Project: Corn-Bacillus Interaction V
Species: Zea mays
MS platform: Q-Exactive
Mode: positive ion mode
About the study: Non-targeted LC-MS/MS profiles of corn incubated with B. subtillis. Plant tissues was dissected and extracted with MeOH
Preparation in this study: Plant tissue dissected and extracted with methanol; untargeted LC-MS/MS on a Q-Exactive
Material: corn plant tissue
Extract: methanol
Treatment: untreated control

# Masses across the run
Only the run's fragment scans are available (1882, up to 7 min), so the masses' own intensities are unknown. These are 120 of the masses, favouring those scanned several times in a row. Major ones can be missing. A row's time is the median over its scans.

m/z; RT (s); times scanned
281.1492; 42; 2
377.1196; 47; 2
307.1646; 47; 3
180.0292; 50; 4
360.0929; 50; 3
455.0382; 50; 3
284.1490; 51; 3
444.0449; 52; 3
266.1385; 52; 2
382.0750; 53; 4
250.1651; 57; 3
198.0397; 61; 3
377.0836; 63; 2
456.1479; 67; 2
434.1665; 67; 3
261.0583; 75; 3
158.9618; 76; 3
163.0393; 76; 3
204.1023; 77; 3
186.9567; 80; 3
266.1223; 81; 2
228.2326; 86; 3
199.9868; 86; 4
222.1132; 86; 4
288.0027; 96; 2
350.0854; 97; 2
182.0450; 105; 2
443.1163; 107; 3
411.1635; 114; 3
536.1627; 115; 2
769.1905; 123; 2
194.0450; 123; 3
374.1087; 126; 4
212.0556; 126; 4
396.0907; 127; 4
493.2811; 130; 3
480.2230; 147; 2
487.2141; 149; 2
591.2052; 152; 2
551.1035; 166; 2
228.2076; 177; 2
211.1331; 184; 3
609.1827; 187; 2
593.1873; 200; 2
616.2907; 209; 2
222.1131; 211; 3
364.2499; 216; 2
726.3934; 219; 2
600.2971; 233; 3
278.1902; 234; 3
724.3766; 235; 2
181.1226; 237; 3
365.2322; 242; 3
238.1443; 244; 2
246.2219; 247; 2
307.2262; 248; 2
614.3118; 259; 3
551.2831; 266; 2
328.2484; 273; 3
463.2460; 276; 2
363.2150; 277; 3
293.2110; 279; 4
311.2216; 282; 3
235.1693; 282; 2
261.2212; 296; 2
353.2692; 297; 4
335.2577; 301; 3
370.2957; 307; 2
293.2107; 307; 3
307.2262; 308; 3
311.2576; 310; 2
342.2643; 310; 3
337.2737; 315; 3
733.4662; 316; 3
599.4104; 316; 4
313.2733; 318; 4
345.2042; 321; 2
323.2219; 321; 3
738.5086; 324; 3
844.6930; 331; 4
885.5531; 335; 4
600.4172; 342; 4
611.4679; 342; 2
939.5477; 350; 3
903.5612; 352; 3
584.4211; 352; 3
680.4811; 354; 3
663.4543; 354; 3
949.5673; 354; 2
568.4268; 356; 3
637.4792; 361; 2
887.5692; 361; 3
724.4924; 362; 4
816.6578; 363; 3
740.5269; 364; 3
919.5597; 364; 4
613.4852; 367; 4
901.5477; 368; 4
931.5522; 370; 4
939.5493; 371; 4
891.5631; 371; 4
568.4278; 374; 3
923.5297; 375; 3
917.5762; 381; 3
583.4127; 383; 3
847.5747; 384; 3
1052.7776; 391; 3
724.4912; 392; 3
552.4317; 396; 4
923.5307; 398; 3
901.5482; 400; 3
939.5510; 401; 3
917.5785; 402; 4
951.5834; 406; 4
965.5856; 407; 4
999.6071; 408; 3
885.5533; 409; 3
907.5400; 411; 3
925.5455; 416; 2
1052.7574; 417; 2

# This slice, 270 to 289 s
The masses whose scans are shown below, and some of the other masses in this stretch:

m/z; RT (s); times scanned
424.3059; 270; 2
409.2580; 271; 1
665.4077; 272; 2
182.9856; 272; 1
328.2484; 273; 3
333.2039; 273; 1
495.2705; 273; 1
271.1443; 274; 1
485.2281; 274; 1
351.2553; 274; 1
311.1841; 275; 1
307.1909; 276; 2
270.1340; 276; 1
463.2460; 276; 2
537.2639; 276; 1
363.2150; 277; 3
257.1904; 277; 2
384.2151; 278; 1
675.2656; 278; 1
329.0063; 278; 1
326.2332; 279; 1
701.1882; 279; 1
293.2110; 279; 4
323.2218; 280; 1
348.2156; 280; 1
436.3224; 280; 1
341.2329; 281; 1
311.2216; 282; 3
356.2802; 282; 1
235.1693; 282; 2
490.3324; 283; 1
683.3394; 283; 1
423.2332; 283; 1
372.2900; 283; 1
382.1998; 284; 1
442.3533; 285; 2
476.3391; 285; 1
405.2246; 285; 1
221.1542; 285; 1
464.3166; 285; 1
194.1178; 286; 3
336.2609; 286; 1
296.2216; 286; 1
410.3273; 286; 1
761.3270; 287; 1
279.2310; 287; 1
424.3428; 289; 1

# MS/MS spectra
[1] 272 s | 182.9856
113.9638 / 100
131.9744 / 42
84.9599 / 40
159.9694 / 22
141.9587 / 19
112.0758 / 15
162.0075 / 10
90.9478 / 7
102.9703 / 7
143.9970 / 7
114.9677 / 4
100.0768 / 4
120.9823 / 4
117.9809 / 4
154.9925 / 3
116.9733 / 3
Likely inorganic or metal-containing ion.

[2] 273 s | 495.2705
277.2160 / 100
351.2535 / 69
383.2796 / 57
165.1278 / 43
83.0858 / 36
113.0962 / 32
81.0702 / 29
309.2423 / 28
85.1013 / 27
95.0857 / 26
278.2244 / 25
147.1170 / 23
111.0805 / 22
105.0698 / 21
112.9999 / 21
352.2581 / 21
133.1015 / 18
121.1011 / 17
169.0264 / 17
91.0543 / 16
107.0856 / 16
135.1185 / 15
By mass alone: 165.1278 C11H17O+, 147.1170 C11H15+, 133.1015 C10H13+, 121.1011 C9H13+, 113.0962 C7H13O+, 111.0805 C7H11O+, 107.0856 C8H11+, 105.0698 C8H9+, 95.0857 C7H11+, 91.0543 C7H7+, 85.1013 C6H13+, 83.0858 C6H11+, 81.0702 C6H9+. Tentative formulas, best first: C25H39N2O8+, score 0.43; C23H44O9P+, score 0.14; C28H40NaO6+, score 0.11. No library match.

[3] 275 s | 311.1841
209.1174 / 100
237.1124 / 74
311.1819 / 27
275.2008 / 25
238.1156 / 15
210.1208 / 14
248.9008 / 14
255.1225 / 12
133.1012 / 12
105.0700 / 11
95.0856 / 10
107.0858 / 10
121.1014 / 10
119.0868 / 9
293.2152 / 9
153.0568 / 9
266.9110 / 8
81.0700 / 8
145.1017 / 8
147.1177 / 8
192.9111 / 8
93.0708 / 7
Likely formula C17H26O5 ([M+H]+, ion C17H27O5+). This scan alone may not settle the call.
Assigned peaks:
81.0700: C6H9+
93.0708: C7H9+
95.0856: C7H11+
105.0700: C8H9+
107.0858: C8H11+
121.1014: C9H13+ (C8H14O5 lost)
133.1012: C10H13+ (C7H14O5 lost)
145.1017: C11H13+ (C6H14O5 lost)
147.1177: C11H15+ (C6H12O5 lost)
209.1174: C12H17O3+ (C5H10O2 lost)
237.1124: C13H17O4+ (C4H10O lost)
255.1225: C13H19O5+ (C4H8 lost)
311.1819: precursor

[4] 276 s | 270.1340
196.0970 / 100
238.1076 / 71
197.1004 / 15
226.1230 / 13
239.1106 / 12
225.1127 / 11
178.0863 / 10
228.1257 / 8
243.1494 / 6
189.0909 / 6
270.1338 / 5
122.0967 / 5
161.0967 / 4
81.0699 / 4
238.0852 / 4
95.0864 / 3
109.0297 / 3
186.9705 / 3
Tentative composition C13H20NO5+.
Assigned peaks:
122.0967: C8H12N+ (C5H8O5 lost)
161.0967: C11H13O+ (C2H7NO4 lost)
178.0863: C10H12NO2+ (C3H8O3 lost)
189.0909: C12H13O2+
196.0970: C10H14NO3+ (C3H6O2 lost)
225.1127: C12H17O4+ (CH3NO lost)
238.1076: C12H16NO4+ (CH4O lost)
270.1338: precursor

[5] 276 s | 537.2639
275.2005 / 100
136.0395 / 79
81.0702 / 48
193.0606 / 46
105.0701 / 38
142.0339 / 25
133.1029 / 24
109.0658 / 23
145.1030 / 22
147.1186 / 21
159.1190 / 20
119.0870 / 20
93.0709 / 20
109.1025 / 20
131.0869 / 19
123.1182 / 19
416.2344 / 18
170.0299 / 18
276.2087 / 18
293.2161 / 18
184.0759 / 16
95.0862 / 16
By mass alone: 105.0701 C8H9+, 95.0862 C7H11+, 81.0702 C6H9+. Formula: undetermined. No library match.

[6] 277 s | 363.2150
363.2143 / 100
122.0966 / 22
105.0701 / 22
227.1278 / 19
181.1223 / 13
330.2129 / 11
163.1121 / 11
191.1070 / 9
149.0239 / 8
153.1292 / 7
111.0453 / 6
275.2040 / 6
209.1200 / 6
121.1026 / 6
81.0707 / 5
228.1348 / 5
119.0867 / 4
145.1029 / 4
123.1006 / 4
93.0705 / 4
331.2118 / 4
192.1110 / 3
Likely formula C19H32O5 ([M+Na]+, ion C19H32NaO5+). This scan alone may not settle the call.
Assigned peaks:
81.0707: C6H9+
93.0705: C7H9+
105.0701: C8H9+
149.0239: C8H5O3+
163.1121: C11H15O+
181.1223: C11H17O2+ (C8H15NaO3 lost)
191.1070: C12H15O2+
227.1278: C12H19O4+ (C7H13NaO lost)
363.2143: precursor

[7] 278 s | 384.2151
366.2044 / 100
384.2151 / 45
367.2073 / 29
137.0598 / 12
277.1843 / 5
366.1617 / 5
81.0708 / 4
Likely formula C21H31NO4 ([M+Na]+, ion C21H31NNaO4+).
Assigned peaks:
137.0598: C8H9O2+
366.2044: C21H29NNaO3+ (H2O lost)
384.2151: precursor

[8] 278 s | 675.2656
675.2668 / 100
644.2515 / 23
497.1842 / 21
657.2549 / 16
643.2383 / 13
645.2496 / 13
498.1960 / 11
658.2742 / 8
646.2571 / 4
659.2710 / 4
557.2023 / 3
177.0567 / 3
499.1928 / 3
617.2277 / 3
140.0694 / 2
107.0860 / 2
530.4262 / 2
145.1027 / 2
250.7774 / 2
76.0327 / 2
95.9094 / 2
Losses from the precursor: H2O to 657.2549, CH4O to 643.2383. Tentative formulas, best first: C32H40FN4O11+, score 0.87; C35H39N4O10+, score 0.13. If right, neutral C32H39FN4O11, [M+H]+. Under C32H40FN4O11+: peaks explained: 657.2549 C32H38FN4O10+, 643.2383 C31H36FN4O10+, 617.2277 C29H34FN4O10+, 145.1027 C8H14FO+. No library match.

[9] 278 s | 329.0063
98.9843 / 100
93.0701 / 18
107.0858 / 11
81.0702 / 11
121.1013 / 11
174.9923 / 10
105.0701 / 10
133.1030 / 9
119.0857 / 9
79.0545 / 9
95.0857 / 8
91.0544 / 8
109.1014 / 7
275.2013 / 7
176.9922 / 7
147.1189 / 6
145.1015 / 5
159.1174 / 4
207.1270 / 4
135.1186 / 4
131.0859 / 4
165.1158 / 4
By mass alone: 121.1013 C9H13+, 119.0857 C9H11+, 109.1014 C8H13+, 107.0858 C8H11+, 105.0701 C8H9+, 95.0857 C7H11+, 93.0701 C7H9+, 91.0544 C7H7+, 81.0702 C6H9+, 79.0545 C6H7+. Formula: undetermined. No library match.

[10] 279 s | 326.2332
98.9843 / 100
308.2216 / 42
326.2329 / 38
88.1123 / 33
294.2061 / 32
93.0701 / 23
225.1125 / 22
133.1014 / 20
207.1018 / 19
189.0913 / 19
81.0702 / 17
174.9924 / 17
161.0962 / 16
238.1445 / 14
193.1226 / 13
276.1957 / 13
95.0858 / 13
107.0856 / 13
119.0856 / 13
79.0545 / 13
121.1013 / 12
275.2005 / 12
Likely formula C18H31NO4 ([M+H]+, ion C18H32NO4+).
Assigned peaks:
79.0545: C6H7+
81.0702: C6H9+
88.1123: C5H14N+
93.0701: C7H9+
95.0858: C7H11+
107.0856: C8H11+
119.0856: C9H11+
121.1013: C9H13+
133.1014: C10H13+ (C8H19NO4 lost)
161.0962: C11H13O+
193.1226: C12H17O2+ (C6H15NO2 lost)
225.1125: C12H17O4+ (C6H15N lost)
238.1445: C13H20NO3+ (C5H12O lost)
276.1957: C17H26NO2+
294.2061: C17H28NO3+ (CH4O lost)
308.2216: C18H30NO3+ (H2O lost)
326.2329: precursor

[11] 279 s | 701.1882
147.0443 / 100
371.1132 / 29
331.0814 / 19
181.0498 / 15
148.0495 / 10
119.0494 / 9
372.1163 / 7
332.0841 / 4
Tentative formulas, best first: C28H38NaO19+, score 0.41. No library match.

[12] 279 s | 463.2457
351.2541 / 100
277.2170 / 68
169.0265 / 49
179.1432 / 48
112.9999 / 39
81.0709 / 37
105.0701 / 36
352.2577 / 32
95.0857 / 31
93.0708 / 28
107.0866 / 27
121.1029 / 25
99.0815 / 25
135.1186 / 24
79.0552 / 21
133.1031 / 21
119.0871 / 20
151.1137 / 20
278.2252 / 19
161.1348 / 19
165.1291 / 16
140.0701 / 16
By mass alone: 105.0701 C8H9+, 95.0857 C7H11+. Formula: undetermined. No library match.

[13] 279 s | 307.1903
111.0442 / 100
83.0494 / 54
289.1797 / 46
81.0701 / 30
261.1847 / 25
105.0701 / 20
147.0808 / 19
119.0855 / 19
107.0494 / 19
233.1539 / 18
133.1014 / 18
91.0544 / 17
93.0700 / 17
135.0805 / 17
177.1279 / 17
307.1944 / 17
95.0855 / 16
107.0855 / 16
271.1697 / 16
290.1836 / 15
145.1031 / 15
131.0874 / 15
A weak lead: FA 18:5;O2, C18H26O4, [M+H]+.
Assigned peaks:
81.0701: C6H9+
83.0494: C5H7O+
91.0544: C7H7+
93.0700: C7H9+
95.0855: C7H11+
105.0701: C8H9+
107.0494: C7H7O+
107.0855: C8H11+
111.0442: C6H7O2+ (C12H20O2 lost)
119.0855: C9H11+ (C9H16O4 lost)
133.1014: C10H13+ (C8H14O4 lost)
135.0805: C9H11O+ (C9H16O3 lost)
147.0808: C10H11O+ (C8H16O3 lost)
177.1279: C12H17O+ (C6H10O3 lost)
233.1539: C15H21O2+ (C3H6O2 lost)
261.1847: C17H25O2+ (CH2O2 lost)
271.1697: C18H23O2+ (2 H2O lost)
289.1797: C18H25O3+ (H2O lost)

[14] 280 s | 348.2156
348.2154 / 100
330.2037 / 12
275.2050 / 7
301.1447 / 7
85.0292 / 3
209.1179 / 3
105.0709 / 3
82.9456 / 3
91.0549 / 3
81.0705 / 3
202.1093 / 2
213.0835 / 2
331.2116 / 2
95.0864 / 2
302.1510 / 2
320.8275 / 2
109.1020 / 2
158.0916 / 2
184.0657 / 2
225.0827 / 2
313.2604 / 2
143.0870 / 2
Appears at about the same time as scan 10, and together they fit one molecule, C18H31NO4, as [M+H]+ there and [M+Na]+ here. So this ion is probably C18H31NNaO4+.

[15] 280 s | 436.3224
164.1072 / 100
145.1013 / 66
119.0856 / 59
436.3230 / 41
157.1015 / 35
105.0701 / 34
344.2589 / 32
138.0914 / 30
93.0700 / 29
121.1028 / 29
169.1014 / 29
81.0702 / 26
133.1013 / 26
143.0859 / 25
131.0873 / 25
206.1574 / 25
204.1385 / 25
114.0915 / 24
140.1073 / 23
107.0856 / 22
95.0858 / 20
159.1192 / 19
Tentative formulas, best first: C29H42NO2+, score 0.83. Under C29H42NO2+: peaks explained: 344.2589 C22H34NO2+, 204.1385 C13H18NO+, 169.1014 C13H13+, 164.1072 C10H14NO+, 157.1015 C12H13+, 145.1013 C11H13+, 143.0859 C11H11+, 140.1073 C8H14NO+, 138.0914 C8H12NO+, 133.1013 C10H13+, 119.0856 C9H11+, 114.0915 C6H12NO+, 107.0856 C8H11+, 105.0701 C8H9+, 95.0858 C7H11+, 93.0700 C7H9+, 81.0702 C6H9+. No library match.

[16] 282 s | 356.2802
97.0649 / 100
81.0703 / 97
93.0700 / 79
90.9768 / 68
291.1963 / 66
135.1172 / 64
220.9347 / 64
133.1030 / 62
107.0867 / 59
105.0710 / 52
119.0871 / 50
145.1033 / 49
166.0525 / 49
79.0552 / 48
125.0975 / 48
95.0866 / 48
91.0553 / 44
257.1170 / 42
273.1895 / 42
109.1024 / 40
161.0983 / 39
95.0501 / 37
Tentative composition C20H38NO4+. This scan alone may not settle the call.

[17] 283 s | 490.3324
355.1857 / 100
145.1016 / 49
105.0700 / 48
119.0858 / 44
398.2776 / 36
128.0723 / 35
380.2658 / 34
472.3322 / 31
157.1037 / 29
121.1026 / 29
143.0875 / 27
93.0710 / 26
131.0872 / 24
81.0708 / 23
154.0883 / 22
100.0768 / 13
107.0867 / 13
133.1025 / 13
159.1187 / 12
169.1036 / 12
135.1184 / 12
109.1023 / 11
By mass alone: 145.1016 C11H13+, 119.0858 C9H11+, 105.0700 C8H9+. Formula: undetermined. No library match.

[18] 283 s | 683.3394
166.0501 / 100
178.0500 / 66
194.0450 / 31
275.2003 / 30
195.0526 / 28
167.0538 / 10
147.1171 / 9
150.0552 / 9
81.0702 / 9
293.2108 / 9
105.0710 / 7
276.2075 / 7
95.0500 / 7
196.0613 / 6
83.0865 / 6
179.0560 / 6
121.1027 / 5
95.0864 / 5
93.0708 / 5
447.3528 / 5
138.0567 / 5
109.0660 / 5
By mass alone: 147.1171 C11H15+, 95.0500 C6H7O+, 81.0702 C6H9+. Formula: undetermined. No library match.

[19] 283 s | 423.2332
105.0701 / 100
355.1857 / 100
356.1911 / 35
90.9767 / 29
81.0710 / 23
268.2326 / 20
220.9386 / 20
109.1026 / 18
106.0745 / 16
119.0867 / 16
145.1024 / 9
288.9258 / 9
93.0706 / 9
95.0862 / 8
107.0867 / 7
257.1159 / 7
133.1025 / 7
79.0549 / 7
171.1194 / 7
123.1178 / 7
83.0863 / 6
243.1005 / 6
By mass alone: 105.0701 C8H9+, 95.0862 C7H11+, 93.0706 C7H9+, 83.0863 C6H11+, 79.0549 C6H7+. Formula: undetermined. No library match.

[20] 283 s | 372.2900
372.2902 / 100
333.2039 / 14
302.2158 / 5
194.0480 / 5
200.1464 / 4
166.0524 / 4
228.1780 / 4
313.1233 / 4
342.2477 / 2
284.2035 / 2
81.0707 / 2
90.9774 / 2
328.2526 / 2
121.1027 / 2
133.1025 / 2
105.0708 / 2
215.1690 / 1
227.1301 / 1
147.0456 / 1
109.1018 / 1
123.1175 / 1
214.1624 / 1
By mass alone: 123.1175 C9H15+, 109.1018 C8H13+, 105.0708 C8H9+, 81.0707 C6H9+. Formula: undetermined. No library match.

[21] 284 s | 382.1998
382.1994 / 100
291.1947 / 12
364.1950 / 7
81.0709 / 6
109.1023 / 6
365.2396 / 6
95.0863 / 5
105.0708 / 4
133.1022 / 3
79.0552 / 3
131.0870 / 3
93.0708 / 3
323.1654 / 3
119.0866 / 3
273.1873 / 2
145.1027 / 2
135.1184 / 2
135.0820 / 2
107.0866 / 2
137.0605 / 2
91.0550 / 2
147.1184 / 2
By mass alone: 137.0605 C8H9O2+, 95.0863 C7H11+, 91.0550 C7H7+. Formula: undetermined. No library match.

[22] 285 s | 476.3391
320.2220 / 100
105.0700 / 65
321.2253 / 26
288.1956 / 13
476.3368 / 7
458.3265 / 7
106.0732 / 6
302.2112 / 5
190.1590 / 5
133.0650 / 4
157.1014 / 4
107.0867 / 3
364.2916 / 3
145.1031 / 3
Tentative composition C28H46NO5+. This scan alone may not settle the call.
Assigned peaks:
105.0700: C8H9+
190.1590: C13H20N+
288.1956: C18H26NO2+ (C10H20O3 lost)
302.2112: C19H28NO2+ (C9H18O3 lost)
320.2220: C19H30NO3+ (C9H16O2 lost)
458.3265: C28H44NO4+ (H2O lost)
476.3368: precursor

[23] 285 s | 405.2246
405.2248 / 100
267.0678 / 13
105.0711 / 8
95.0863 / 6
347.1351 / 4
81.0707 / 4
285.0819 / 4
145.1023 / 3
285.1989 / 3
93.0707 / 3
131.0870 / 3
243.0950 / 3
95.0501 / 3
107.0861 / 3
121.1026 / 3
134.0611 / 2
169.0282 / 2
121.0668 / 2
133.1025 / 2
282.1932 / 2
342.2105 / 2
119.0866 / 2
Tentative composition C21H34NaO6+. This scan alone may not settle the call.

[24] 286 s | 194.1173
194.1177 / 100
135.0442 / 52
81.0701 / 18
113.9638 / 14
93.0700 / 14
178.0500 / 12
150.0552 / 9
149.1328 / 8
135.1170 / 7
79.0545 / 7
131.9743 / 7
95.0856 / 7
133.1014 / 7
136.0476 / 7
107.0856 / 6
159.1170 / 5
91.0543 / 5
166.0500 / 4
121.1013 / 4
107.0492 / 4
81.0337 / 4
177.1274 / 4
Likely formula C11H15NO2 ([M+H]+, ion C11H16NO2+).
Assigned peaks:
79.0545: C6H7+ (C5H9NO2 lost)
81.0337: C5H5O+ (C6H11NO lost)
81.0701: C6H9+ (C5H7NO2 lost)
91.0543: C7H7+ (C4H9NO2 lost)
93.0700: C7H9+ (C4H7NO2 lost)
95.0856: C7H11+ (C4H5NO2 lost)
107.0492: C7H7O+ (C4H9NO lost)
107.0856: C8H11+ (C3H5NO2 lost)
121.1013: C9H13+ (C2H3NO2 lost)
133.1014: C10H13+ (CH3NO2 lost)
135.0442: C8H7O2+ (C3H9N lost)
135.1170: C10H15+ (CHNO2 lost)
150.0552: C8H8NO2+ (C3H8 lost)
194.1177: precursor

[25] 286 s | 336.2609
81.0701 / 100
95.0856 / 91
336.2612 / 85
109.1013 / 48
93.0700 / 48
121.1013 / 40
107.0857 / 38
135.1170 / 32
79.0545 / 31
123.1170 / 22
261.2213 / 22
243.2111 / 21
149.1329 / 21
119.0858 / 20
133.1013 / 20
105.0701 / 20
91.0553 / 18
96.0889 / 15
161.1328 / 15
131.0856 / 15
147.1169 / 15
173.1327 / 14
The ion is C21H35O3+. The selected precursor is its M+1 isotope peak.

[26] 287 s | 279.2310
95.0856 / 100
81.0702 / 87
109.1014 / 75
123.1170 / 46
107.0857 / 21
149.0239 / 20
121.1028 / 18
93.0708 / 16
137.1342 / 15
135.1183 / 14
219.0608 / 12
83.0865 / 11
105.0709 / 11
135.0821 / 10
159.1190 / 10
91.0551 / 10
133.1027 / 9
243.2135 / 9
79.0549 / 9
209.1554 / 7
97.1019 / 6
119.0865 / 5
Tentative formulas, best first: C18H31O2+, score 0.81. Under C18H31O2+: assigned ions: 123.1170 C9H15+, 119.0865 C9H11+, 109.1014 C8H13+, 107.0857 C8H11+, 105.0709 C8H9+, 97.1019 C7H13+, 95.0856 C7H11+, 93.0708 C7H9+, 91.0551 C7H7+, 83.0865 C6H11+, 81.0702 C6H9+, 79.0549 C6H7+. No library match.

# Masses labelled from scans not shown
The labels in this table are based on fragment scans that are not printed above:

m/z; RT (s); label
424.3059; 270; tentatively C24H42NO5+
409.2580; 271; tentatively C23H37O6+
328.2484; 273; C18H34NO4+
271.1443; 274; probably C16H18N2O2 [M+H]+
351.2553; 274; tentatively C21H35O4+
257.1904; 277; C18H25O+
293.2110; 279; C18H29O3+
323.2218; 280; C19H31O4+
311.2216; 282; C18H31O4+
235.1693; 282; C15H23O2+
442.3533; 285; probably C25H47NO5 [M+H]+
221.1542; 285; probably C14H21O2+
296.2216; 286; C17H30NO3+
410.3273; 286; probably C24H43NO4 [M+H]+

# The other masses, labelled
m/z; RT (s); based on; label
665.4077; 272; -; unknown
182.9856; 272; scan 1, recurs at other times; probably an inorganic or metal-containing ion (perhaps background, or a peak's tail)
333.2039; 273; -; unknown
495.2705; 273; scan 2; unknown
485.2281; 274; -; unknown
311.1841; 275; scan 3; probably C17H26O5 [M+H]+
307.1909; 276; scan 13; tentatively FA 18:5;O2, C18H26O4 [M+H]+
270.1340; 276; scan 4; tentatively C13H20NO5+
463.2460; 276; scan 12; unknown
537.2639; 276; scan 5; unknown
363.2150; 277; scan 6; probably C19H32O5 [M+Na]+
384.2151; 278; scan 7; probably C21H31NO4 [M+Na]+
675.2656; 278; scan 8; unknown
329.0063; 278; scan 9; unknown
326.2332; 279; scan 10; probably C18H31NO4 [M+H]+
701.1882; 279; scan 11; unknown
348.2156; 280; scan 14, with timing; probably [M+Na]+ of the molecule that gives 326.2332 (C18H31NO4)
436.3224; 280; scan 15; unknown
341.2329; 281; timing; probably [M+H]+ of the molecule that gives 363.2150 (C19H32O5)
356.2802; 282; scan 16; tentatively C20H38NO4+
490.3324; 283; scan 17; unknown
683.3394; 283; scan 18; unknown
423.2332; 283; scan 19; unknown
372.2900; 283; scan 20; unknown
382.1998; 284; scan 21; unknown
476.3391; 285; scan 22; tentatively C28H46NO5+
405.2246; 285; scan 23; tentatively C21H34NaO6+
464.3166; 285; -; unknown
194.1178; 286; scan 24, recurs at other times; probably C11H15NO2 [M+H]+ (perhaps background, or a peak's tail)
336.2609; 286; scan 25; perhaps an isotope peak of C21H35O3+
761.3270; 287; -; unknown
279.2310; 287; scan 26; unknown
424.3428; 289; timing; probably [M+H-H2O]+ of the molecule that gives 442.3533 (C25H47NO5)

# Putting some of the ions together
- At 277 s, 2 masses probably come from one molecule, C19H32O5: 363.2150 [M+Na]+ and 341.2329 [M+H]+.
- At 279 s, 2 masses probably come from one molecule, C18H31NO4: 326.2332 [M+H]+ and 348.2156 [M+Na]+.
- At 285 s, 2 masses probably come from one molecule, C25H47NO5: 442.3533 [M+H]+ and 424.3428 [M+H-H2O]+.